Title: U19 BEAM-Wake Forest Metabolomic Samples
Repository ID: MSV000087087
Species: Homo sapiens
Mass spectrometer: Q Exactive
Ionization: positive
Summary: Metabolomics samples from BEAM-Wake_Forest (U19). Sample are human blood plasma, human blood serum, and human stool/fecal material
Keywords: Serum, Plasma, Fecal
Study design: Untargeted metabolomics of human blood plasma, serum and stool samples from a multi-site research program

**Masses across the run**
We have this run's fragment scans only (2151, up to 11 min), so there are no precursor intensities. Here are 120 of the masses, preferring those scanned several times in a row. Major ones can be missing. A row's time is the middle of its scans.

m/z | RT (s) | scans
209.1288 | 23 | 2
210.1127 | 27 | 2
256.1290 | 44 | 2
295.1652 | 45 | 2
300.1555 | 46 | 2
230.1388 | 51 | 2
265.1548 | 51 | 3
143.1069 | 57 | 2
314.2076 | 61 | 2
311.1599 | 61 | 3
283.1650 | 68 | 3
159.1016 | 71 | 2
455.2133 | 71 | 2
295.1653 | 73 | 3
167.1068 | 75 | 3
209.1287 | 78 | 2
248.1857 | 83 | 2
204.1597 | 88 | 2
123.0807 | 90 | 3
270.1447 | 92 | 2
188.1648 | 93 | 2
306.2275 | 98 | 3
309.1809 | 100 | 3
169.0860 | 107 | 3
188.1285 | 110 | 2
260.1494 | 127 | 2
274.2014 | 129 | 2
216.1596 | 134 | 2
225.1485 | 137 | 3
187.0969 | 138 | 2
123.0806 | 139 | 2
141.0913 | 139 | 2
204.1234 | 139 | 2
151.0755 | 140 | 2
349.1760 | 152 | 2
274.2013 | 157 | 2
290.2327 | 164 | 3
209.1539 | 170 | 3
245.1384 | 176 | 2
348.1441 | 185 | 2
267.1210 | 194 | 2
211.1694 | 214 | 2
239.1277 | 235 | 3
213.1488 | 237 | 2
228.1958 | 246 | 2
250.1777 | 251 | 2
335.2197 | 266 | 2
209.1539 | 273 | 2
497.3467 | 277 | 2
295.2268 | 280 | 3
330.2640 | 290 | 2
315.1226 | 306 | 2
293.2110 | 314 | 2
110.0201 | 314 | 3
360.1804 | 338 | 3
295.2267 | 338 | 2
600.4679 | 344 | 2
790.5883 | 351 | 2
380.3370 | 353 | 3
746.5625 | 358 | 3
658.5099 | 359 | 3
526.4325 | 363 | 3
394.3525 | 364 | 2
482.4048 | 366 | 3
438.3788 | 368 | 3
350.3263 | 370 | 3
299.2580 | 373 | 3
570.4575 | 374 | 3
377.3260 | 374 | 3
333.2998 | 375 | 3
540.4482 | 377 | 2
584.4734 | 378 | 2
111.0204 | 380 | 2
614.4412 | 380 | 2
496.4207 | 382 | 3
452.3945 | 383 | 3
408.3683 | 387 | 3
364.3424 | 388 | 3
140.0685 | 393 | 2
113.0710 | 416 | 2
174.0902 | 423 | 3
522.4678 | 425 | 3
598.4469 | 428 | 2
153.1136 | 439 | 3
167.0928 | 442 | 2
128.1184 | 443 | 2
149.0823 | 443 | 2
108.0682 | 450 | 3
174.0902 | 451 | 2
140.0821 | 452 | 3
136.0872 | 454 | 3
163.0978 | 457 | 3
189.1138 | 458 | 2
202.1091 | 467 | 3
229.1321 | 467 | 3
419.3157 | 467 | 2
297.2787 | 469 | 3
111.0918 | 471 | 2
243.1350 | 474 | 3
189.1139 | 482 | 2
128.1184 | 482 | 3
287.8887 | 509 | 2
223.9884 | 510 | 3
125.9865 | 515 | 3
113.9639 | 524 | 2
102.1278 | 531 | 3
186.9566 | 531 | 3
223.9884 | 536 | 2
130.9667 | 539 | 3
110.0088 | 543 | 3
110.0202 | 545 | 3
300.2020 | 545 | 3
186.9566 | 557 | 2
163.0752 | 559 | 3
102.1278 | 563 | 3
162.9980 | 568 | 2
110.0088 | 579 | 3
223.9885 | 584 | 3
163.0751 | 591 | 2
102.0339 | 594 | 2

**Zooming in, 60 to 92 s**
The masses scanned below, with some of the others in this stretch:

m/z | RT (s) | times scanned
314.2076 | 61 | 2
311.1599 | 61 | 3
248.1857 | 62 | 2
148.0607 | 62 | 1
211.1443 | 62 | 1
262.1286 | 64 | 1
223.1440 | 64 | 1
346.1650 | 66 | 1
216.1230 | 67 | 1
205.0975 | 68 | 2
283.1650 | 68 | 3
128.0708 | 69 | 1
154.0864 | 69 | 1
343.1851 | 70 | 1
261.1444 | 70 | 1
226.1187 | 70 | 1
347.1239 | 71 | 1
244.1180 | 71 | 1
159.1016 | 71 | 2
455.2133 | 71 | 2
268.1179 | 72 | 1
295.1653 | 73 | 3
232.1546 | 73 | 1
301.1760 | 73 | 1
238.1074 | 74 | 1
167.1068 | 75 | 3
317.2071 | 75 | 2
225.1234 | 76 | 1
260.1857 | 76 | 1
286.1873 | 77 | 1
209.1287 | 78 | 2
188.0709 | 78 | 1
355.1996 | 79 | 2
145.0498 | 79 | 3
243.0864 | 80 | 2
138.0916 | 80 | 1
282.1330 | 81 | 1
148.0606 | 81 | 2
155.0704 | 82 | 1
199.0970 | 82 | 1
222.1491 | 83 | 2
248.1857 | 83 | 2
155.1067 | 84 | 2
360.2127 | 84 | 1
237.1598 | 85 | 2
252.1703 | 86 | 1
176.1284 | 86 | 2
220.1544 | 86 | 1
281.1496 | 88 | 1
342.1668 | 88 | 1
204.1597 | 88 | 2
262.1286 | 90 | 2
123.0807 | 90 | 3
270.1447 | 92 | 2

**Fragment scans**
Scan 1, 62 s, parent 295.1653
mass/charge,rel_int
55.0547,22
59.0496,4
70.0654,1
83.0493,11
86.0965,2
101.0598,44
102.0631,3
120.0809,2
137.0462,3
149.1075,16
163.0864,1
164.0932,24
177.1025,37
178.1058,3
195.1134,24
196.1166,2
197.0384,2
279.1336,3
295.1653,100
The ion is C15H23N2O4+. Estimated probability 0.95.
Peak formulas, by exact mass: 55.0547 C4H7+; 59.0496 C3H7O+; 83.0493 C5H7O+; 86.0965 C5H12N+; 101.0598 C5H9O2+; 120.0809 C8H10N+; 149.1075 C9H13N2+; 177.1025 C10H13N2O+; 195.1134 C10H15N2O2+; 279.1336 C14H19N2O4+ loss of CH4; 295.1653 C15H23N2O4+ (precursor)

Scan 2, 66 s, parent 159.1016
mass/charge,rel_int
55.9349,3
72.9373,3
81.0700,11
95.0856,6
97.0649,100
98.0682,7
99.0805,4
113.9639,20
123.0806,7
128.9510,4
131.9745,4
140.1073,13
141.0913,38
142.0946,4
Likely formula C8H14O3 ([M+H]+, ion C8H15O3+). Estimated probability 0.95.
Peak formulas, by exact mass: 81.0700 C6H9+ loss of C2H6O3; 95.0856 C7H11+ loss of CH2O2 + H2O; 97.0649 C6H9O+ loss of C2H6O2; 123.0806 C8H11O+ loss of 2 H2O; 141.0913 C8H13O2+ loss of H2O

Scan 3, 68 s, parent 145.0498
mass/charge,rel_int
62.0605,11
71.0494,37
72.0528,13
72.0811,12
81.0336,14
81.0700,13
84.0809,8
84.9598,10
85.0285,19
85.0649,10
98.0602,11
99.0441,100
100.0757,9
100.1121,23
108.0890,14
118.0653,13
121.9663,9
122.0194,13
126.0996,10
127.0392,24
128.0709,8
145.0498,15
The ion is C6H9O4+. Estimated probability 1.00.
Peak formulas, by exact mass: 71.0494 C4H7O+ loss of C2H2O3; 81.0336 C5H5O+ loss of CH2O2 + H2O; 85.0285 C4H5O2+ loss of C2H4O2; 99.0441 C5H7O2+ loss of CH2O2; 127.0392 C6H7O3+ loss of H2O; 145.0498 C6H9O4+ (precursor)

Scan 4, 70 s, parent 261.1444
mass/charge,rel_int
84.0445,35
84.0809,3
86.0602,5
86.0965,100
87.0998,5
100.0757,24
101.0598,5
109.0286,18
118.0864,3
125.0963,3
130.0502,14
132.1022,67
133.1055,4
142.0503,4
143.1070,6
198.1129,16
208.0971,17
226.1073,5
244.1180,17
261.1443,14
Level 3: C11H20N2O5 | [M+H]+ | gamma-Glutamylleucine or isomer | CC(C)CC(NC(=O)CCC(N)C(=O)O)C(=O)O. Compound class: Organic acids and derivatives > Carboxylic acids and derivatives.
Peak formulas, by exact mass: 84.0445 C4H6NO+; 86.0602 C4H8NO+; 86.0965 C5H12N+; 130.0502 C5H8NO3+; 132.1022 C6H14NO2+; 142.0503 C6H8NO3+; 198.1129 C10H16NO3+ loss of CH5NO2; 244.1180 C11H18NO5+ loss of NH3; 261.1443 C11H21N2O5+ (precursor)

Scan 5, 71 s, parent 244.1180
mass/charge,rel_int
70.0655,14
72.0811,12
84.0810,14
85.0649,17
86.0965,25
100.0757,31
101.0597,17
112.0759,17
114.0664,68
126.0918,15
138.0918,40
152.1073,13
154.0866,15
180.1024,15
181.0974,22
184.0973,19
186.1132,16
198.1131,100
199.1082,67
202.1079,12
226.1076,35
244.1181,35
Elutes with scan 4, and together they fit one molecule, C11H20N2O5, as [M+H]+ there and [M+H-NH3]+ here. The ion is then C11H18NO5+.
Peak formulas, by exact mass: 70.0655 C4H8N+; 72.0811 C4H10N+; 84.0810 C5H10N+; 85.0649 C5H9O+; 86.0965 C5H12N+; 100.0757 C5H10NO+; 101.0597 C5H9O2+; 112.0759 C6H10NO+; 126.0918 C7H12NO+; 138.0918 C8H12NO+; 152.1073 C9H14NO+ loss of C2H4O4; 154.0866 C8H12NO2+ loss of C3H6O3; 180.1024 C10H14NO2+ loss of CH2O2 + H2O; 184.0973 C9H14NO3+ loss of C2H4O2; 186.1132 C9H16NO3+ loss of C2H2O2; 198.1131 C10H16NO3+ loss of CH2O2; 202.1079 C9H16NO4+ loss of C2H2O; 226.1076 C11H16NO4+ loss of H2O; 244.1181 C11H18NO5+ (precursor)
Chance of each structure for C11H17NO5 [M+H]+: CC(C)C(NC(=O)CC=CCC(=O)O)C(=O)O (in silico) (0.14); not listed (0.86)

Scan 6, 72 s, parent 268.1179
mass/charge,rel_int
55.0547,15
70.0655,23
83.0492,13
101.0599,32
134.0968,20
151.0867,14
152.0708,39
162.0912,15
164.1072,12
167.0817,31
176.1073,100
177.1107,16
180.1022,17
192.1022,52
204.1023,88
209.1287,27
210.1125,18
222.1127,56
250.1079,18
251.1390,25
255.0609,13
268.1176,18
The ion is C13H18NO5+. Estimated probability 0.99.
Peak formulas, by exact mass: 55.0547 C4H7+; 70.0655 C4H8N+; 83.0492 C5H7O+; 101.0599 C5H9O2+; 134.0968 C9H12N+; 152.0708 C8H10NO2+; 162.0912 C10H12NO+; 164.1072 C10H14NO+; 176.1073 C11H14NO+ loss of C2H4O4; 180.1022 C10H14NO2+ loss of C3H4O3; 192.1022 C11H14NO2+ loss of C2H4O3; 204.1023 C12H14NO2+ loss of CH2O2 + H2O; 210.1125 C11H16NO3+ loss of C2H2O2; 222.1127 C12H16NO3+ loss of CH2O2; 250.1079 C13H16NO4+ loss of H2O; 268.1176 C13H18NO5+ (precursor)

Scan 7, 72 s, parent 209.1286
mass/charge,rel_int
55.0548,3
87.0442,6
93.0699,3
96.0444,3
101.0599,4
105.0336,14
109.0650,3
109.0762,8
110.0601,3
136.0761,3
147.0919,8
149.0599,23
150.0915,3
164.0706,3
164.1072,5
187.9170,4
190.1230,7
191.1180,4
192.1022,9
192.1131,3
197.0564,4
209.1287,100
The ion is C11H17N2O2+. Estimated probability 0.98.
Peak formulas, by exact mass: 55.0548 C4H7+; 87.0442 C4H7O2+; 93.0699 C7H9+; 96.0444 C5H6NO+; 101.0599 C5H9O2+; 105.0336 C7H5O+; 109.0650 C7H9O+; 109.0762 C6H9N2+; 110.0601 C6H8NO+ loss of C5H9NO; 136.0761 C8H10NO+ loss of C3H7NO; 147.0919 C9H11N2+ loss of C2H6O2; 149.0599 C9H9O2+ loss of C2H8N2; 150.0915 C9H12NO+ loss of C2H5NO; 164.0706 C9H10NO2+ loss of C2H7N; 164.1072 C10H14NO+ loss of CH3NO; 191.1180 C11H15N2O+ loss of H2O; 192.1022 C11H14NO2+ loss of NH3; 209.1287 C11H17N2O2+ (precursor)

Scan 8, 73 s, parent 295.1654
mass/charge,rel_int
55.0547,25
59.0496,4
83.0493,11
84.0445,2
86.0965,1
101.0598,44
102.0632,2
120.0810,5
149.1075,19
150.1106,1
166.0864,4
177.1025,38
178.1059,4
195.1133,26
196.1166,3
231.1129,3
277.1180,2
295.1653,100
The ion is C15H23N2O4+. Estimated probability 0.95.
Peak formulas, by exact mass: 55.0547 C4H7+; 59.0496 C3H7O+; 83.0493 C5H7O+; 84.0445 C4H6NO+; 101.0598 C5H9O2+; 120.0810 C8H10N+; 149.1075 C9H13N2+; 166.0864 C9H12NO2+; 177.1025 C10H13N2O+; 195.1133 C10H15N2O2+; 231.1129 C13H15N2O2+; 295.1653 C15H23N2O4+ (precursor)

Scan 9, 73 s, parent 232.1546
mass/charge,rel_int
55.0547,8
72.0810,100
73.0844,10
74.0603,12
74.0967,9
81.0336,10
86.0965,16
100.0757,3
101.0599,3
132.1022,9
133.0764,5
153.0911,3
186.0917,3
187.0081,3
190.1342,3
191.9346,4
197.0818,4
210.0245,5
The ion is C11H22NO4+. Estimated probability 1.00. Class: Carboxylic acids and derivatives.
Peak formulas, by exact mass: 55.0547 C4H7+; 72.0810 C4H10N+; 74.0603 C3H8NO+; 74.0967 C4H12N+; 81.0336 C5H5O+; 86.0965 C5H12N+; 132.1022 C6H14NO2+

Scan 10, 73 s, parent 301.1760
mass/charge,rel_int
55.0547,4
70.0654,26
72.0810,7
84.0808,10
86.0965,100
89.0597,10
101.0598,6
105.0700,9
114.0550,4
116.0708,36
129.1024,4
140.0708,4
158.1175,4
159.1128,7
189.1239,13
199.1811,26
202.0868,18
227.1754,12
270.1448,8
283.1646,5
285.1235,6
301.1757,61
Likely formula C14H24N2O5 ([M+H]+, ion C14H25N2O5+). Estimated probability 0.83. Class: Carboxylic acids and derivatives.
Peak formulas, by exact mass: 70.0654 C4H8N+; 72.0810 C4H10N+; 84.0808 C5H10N+; 86.0965 C5H12N+; 89.0597 C4H9O2+; 101.0598 C5H9O2+; 105.0700 C8H9+; 116.0708 C5H10NO2+; 129.1024 C6H13N2O+; 140.0708 C7H10NO2+; 158.1175 C8H16NO2+; 159.1128 C7H15N2O2+; 189.1239 C8H17N2O3+; 199.1811 C11H23N2O+; 202.0868 C12H12NO2+; 227.1754 C12H23N2O2+ loss of C2H2O3; 301.1757 C14H25N2O5+ (precursor)

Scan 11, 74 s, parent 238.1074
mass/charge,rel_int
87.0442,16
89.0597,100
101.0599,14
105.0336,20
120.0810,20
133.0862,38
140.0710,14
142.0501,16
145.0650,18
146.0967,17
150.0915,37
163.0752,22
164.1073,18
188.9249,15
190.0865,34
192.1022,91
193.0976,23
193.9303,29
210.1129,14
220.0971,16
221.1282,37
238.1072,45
Likely formula C12H15NO4 ([M+H]+, ion C12H16NO4+). Estimated probability 0.91.
Peak formulas, by exact mass: 87.0442 C4H7O2+; 89.0597 C4H9O2+; 101.0599 C5H9O2+; 105.0336 C7H5O+; 120.0810 C8H10N+; 133.0862 C6H13O3+; 140.0710 C7H10NO2+ loss of C5H6O2; 142.0501 C6H8NO3+ loss of C6H8O; 145.0650 C10H9O+ loss of C2H7NO3; 146.0967 C10H12N+ loss of C2H4O4; 150.0915 C9H12NO+ loss of C3H4O3; 163.0752 C10H11O2+ loss of C2H5NO2; 164.1073 C10H14NO+ loss of C2H2O3; 190.0865 C11H12NO2+ loss of CH4O2; 192.1022 C11H14NO2+ loss of CH2O2; 210.1129 C11H16NO3+ loss of CO; 220.0971 C12H14NO3+ loss of H2O; 238.1072 C12H16NO4+ (precursor)

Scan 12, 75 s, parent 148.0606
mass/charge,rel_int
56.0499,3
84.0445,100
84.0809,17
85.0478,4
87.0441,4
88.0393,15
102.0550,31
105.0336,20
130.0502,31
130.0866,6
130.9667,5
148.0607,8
[M+H]+ of C5H9NO4: glutamic acid, NC(CCC(=O)O)C(=O)O. Estimated probability 0.90. Class: Carboxylic acids and derivatives.
Peak formulas, by exact mass: 84.0445 C4H6NO+ loss of CH2O2 + H2O; 87.0441 C4H7O2+ loss of CH3NO2; 88.0393 C3H6NO2+ loss of C2H4O2; 102.0550 C4H8NO2+ loss of CH2O2; 130.0502 C5H8NO3+ loss of H2O; 148.0607 C5H10NO4+ (precursor)
Chance of each structure for C5H9NO4 [M+H]+: glutamic acid, NC(CCC(=O)O)C(=O)O (0.90); not listed (0.10)

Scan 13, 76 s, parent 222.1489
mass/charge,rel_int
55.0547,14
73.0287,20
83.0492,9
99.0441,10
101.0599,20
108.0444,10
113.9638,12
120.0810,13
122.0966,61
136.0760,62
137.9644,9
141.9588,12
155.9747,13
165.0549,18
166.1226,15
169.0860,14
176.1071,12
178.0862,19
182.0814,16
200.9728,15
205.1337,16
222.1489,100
The ion is C13H20NO2+. Estimated probability 0.99.
Peak formulas, by exact mass: 55.0547 C4H7+; 73.0287 C3H5O2+; 83.0492 C5H7O+; 99.0441 C5H7O2+; 101.0599 C5H9O2+; 108.0444 C6H6NO+; 120.0810 C8H10N+; 122.0966 C8H12N+; 136.0760 C8H10NO+ loss of C5H10O; 166.1226 C10H16NO+ loss of C3H4O; 176.1071 C11H14NO+ loss of C2H6O; 178.0862 C10H12NO2+ loss of C3H8; 222.1489 C13H20NO2+ (precursor)

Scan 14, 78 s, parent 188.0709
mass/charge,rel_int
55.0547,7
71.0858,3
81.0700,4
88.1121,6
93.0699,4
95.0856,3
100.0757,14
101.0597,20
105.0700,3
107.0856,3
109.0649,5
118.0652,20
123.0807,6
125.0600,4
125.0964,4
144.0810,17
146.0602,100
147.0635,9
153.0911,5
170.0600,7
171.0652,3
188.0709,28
The ion is C11H10NO2+. Estimated probability 0.99.
Peak formulas, by exact mass: 118.0652 C8H8N+ loss of C3H2O2; 144.0810 C10H10N+ loss of CO2; 146.0602 C9H8NO+ loss of C2H2O; 170.0600 C11H8NO+ loss of H2O; 188.0709 C11H10NO2+ (precursor)

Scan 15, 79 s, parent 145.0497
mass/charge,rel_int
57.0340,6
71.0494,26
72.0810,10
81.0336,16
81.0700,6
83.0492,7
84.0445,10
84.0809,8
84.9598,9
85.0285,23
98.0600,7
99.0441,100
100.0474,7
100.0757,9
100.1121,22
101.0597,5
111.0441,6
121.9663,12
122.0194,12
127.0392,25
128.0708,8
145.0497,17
The ion is C6H9O4+. Estimated probability 1.00.
Peak formulas, by exact mass: 57.0340 C3H5O+ loss of C3H4O3; 71.0494 C4H7O+ loss of C2H2O3; 81.0336 C5H5O+ loss of CH2O2 + H2O; 83.0492 C5H7O+ loss of CH2O3; 85.0285 C4H5O2+ loss of C2H4O2; 99.0441 C5H7O2+ loss of CH2O2; 101.0597 C5H9O2+ loss of CO2; 127.0392 C6H7O3+ loss of H2O; 145.0497 C6H9O4+ (precursor)

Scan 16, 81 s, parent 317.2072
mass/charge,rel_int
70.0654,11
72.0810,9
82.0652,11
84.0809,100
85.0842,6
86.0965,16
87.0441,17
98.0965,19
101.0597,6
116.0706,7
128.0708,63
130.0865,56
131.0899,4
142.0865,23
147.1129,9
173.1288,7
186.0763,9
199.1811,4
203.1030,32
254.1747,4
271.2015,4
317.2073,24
Likely formula C15H28N2O5 ([M+H]+, ion C15H29N2O5+). Estimated probability 0.88.
Peak formulas, by exact mass: 70.0654 C4H8N+; 72.0810 C4H10N+; 82.0652 C5H8N+; 84.0809 C5H10N+; 86.0965 C5H12N+; 87.0441 C4H7O2+; 98.0965 C6H12N+; 101.0597 C5H9O2+; 116.0706 C5H10NO2+; 128.0708 C6H10NO2+; 130.0865 C6H12NO2+; 142.0865 C7H12NO2+; 147.1129 C6H15N2O2+; 173.1288 C8H17N2O2+; 186.0763 C8H12NO4+; 199.1811 C11H23N2O+; 203.1030 C8H15N2O4+; 317.2073 C15H29N2O5+ (precursor)

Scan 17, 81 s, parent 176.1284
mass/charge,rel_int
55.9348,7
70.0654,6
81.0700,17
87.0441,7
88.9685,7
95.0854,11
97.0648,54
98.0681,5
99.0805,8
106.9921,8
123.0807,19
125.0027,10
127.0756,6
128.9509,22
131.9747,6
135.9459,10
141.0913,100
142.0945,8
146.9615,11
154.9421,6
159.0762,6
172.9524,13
Likely formula C8H14O3 ([M+NH4]+, ion C8H18NO3+). Estimated probability 0.94.
Peak formulas, by exact mass: 81.0700 C6H9+; 87.0441 C4H7O2+ loss of C4H11NO; 95.0854 C7H11+; 97.0648 C6H9O+; 99.0805 C6H11O+ loss of C2H7NO2; 123.0807 C8H11O+ loss of 2 H2O + NH3; 127.0756 C7H11O2+; 141.0913 C8H13O2+ loss of H2O + NH3
Chance of each structure for C8H14O3 [M+NH4]+: 5-ethyl-5-[(1R)-1-hydroxyethyl]oxolan-2-one, CCC1(C(C)O)CCC(=O)O1 (0.05); 4-ethyl-5-oxohexanoic acid, CCC(CCC(=O)O)C(C)=O (0.05); 6-(1-hydroxyethyl)-5-methyloxan-2-one, CC(O)C1OC(=O)CCC1C (0.04); not listed (0.86)

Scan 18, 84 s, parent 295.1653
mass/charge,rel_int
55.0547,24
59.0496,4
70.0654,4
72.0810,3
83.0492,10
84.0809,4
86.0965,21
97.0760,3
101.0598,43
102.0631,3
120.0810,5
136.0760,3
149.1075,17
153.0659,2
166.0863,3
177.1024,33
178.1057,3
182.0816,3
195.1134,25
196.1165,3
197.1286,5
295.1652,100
The ion is C15H23N2O4+. Estimated probability 0.95.
Peak formulas, by exact mass: 55.0547 C4H7+; 59.0496 C3H7O+; 70.0654 C4H8N+; 72.0810 C4H10N+; 83.0492 C5H7O+; 84.0809 C5H10N+; 86.0965 C5H12N+; 97.0760 C5H9N2+; 101.0598 C5H9O2+; 120.0810 C8H10N+; 136.0760 C8H10NO+; 149.1075 C9H13N2+; 153.0659 C7H9N2O2+; 166.0863 C9H12NO2+; 177.1024 C10H13N2O+; 182.0816 C9H12NO3+; 195.1134 C10H15N2O2+; 197.1286 C10H17N2O2+ loss of C5H6O2; 295.1652 C15H23N2O4+ (precursor)

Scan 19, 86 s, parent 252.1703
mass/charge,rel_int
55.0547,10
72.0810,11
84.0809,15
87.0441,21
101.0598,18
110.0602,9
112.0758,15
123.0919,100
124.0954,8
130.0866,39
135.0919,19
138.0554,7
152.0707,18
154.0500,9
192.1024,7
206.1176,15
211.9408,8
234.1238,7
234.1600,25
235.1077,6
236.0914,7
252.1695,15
The ion is C13H22N3O2+. Estimated probability 0.90.
Peak formulas, by exact mass: 55.0547 C4H7+; 72.0810 C4H10N+; 84.0809 C5H10N+; 87.0441 C4H7O2+; 101.0598 C5H9O2+; 110.0602 C6H8NO+; 112.0758 C6H10NO+; 123.0919 C7H11N2+; 130.0866 C6H12NO2+; 135.0919 C8H11N2+; 138.0554 C7H8NO2+; 152.0707 C8H10NO2+; 192.1024 C11H14NO2+ loss of C2H8N2; 206.1176 C12H16NO2+ loss of CH6N2; 234.1600 C13H20N3O+ loss of H2O; 252.1695 C13H22N3O2+ (precursor)

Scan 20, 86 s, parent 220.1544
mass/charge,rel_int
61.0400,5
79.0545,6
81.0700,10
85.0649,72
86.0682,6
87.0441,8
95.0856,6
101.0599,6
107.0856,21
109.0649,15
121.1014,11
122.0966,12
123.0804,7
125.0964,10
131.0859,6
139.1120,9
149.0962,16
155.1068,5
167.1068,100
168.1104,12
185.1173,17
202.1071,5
Likely formula C10H18O4 ([M+NH4]+, ion C10H22NO4+). Estimated probability 0.96.
Peak formulas, by exact mass: 79.0545 C6H7+; 81.0700 C6H9+; 85.0649 C5H9O+; 87.0441 C4H7O2+; 95.0856 C7H11+; 101.0599 C5H9O2+; 107.0856 C8H11+; 109.0649 C7H9O+; 121.1014 C9H13+; 123.0804 C8H11O+; 125.0964 C8H13O+; 131.0859 C10H11+; 139.1120 C9H15O+; 149.0962 C10H13O+; 155.1068 C9H15O2+; 167.1068 C10H15O2+ loss of 2 H2O + NH3; 185.1173 C10H17O3+ loss of H2O + NH3

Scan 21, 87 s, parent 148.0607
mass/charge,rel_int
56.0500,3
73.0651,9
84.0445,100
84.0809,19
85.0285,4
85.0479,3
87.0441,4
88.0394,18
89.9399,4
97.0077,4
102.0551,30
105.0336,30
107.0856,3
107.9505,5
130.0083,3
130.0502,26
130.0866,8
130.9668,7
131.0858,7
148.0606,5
[M+H]+ of C5H9NO4. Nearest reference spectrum glutamic acid, NC(CCC(=O)O)C(=O)O; the fit is partial, so an isomer is as likely. Class: Organic acids and derivatives > Carboxylic acids and derivatives.
Peak formulas, by exact mass: 56.0500 C3H6N+ loss of C2H4O4; 84.0445 C4H6NO+ loss of CH2O2 + H2O; 85.0285 C4H5O2+ loss of CH5NO2; 102.0551 C4H8NO2+ loss of CH2O2; 130.0502 C5H8NO3+ loss of H2O; 148.0606 C5H10NO4+ (precursor)

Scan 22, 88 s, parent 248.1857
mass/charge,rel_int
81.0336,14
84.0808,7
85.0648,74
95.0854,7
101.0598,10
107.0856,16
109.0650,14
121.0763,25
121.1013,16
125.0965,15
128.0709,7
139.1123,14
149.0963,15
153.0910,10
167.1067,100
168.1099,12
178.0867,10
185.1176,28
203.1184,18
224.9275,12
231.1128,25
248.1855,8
Likely formula C12H22O4 ([M+NH4]+, ion C12H26NO4+). Estimated probability 0.92.
Peak formulas, by exact mass: 81.0336 C5H5O+; 85.0648 C5H9O+; 95.0854 C7H11+; 101.0598 C5H9O2+; 107.0856 C8H11+; 109.0650 C7H9O+; 121.1013 C9H13+; 125.0965 C8H13O+; 139.1123 C9H15O+; 149.0963 C10H13O+; 153.0910 C9H13O2+; 167.1067 C10H15O2+; 185.1176 C10H17O3+; 248.1855 C12H26NO4+ (precursor)

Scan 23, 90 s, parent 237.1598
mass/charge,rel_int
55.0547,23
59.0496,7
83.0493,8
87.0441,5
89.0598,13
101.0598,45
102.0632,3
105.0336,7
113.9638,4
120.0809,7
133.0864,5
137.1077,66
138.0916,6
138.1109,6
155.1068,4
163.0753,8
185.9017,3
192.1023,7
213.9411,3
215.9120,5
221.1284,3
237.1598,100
The ion is C13H21N2O2+. Estimated probability 0.99.
Peak formulas, by exact mass: 55.0547 C4H7+; 59.0496 C3H7O+; 83.0493 C5H7O+; 87.0441 C4H7O2+; 101.0598 C5H9O2+; 105.0336 C7H5O+; 120.0809 C8H10N+; 137.1077 C8H13N2+; 138.0916 C8H12NO+ loss of C5H9NO; 155.1068 C9H15O2+ loss of C4H6N2; 163.0753 C10H11O2+ loss of C3H10N2; 192.1023 C11H14NO2+ loss of C2H7N; 221.1284 C12H17N2O2+ loss of CH4; 237.1598 C13H21N2O2+ (precursor)

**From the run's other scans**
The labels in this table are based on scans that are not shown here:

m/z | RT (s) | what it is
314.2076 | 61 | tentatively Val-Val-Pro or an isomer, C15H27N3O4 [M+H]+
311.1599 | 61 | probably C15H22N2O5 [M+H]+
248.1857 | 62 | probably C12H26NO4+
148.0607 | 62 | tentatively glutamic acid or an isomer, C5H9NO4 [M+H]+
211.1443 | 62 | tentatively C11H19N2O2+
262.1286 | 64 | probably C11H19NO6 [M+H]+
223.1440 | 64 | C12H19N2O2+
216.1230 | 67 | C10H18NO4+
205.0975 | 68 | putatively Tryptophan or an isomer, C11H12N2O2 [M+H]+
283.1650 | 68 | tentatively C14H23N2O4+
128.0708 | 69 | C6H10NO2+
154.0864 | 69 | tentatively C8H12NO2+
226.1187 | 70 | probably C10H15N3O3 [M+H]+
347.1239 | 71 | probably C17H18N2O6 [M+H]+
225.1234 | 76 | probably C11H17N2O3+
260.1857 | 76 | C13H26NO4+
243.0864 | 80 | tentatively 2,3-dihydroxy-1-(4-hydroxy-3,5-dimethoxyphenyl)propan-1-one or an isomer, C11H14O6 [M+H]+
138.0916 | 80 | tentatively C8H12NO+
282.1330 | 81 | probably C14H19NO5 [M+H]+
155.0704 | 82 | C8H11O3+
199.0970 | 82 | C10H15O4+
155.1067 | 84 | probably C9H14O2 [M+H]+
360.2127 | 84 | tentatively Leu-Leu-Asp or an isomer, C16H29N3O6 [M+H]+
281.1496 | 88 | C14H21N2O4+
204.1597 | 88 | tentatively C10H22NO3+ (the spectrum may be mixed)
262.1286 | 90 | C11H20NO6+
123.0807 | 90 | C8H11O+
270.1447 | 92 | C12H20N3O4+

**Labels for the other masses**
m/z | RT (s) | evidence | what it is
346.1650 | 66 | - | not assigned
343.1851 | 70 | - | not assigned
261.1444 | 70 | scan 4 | tentatively gamma-Glutamylleucine or an isomer, C11H20N2O5 [M+H]+
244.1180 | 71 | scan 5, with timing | probably [M+H-NH3]+ of the molecule that gives 261.1444 (tentatively gamma-Glutamylleucine or an isomer)
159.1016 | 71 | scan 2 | probably C8H14O3 [M+H]+
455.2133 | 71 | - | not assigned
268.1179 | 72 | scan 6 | C13H18NO5+
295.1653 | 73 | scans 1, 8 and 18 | C15H23N2O4+
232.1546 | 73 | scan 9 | C11H22NO4+
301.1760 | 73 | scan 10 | probably C14H24N2O5 [M+H]+
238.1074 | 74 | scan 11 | probably C12H15NO4 [M+H]+
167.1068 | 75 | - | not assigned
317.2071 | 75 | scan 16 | probably C15H28N2O5 [M+H]+
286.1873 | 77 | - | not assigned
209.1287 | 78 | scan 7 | C11H17N2O2+
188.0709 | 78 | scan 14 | C11H10NO2+
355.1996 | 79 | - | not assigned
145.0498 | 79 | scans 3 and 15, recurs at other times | C6H9O4+ (perhaps background, or a peak's tail)
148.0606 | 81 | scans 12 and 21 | glutamic acid, C5H9NO4 [M+H]+
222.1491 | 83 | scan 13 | C13H20NO2+
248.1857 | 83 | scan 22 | probably C12H22O4 [M+NH4]+
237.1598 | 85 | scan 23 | C13H21N2O2+
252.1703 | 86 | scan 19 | C13H22N3O2+
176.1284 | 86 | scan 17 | probably C8H14O3 [M+NH4]+
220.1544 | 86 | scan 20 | probably C10H18O4 [M+NH4]+
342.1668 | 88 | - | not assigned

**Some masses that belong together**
- At 70 s, 2 masses probably come from one molecule, tentatively gamma-Glutamylleucine or an isomer (C11H20N2O5): 261.1444 [M+H]+ and 244.1180 [M+H-NH3]+.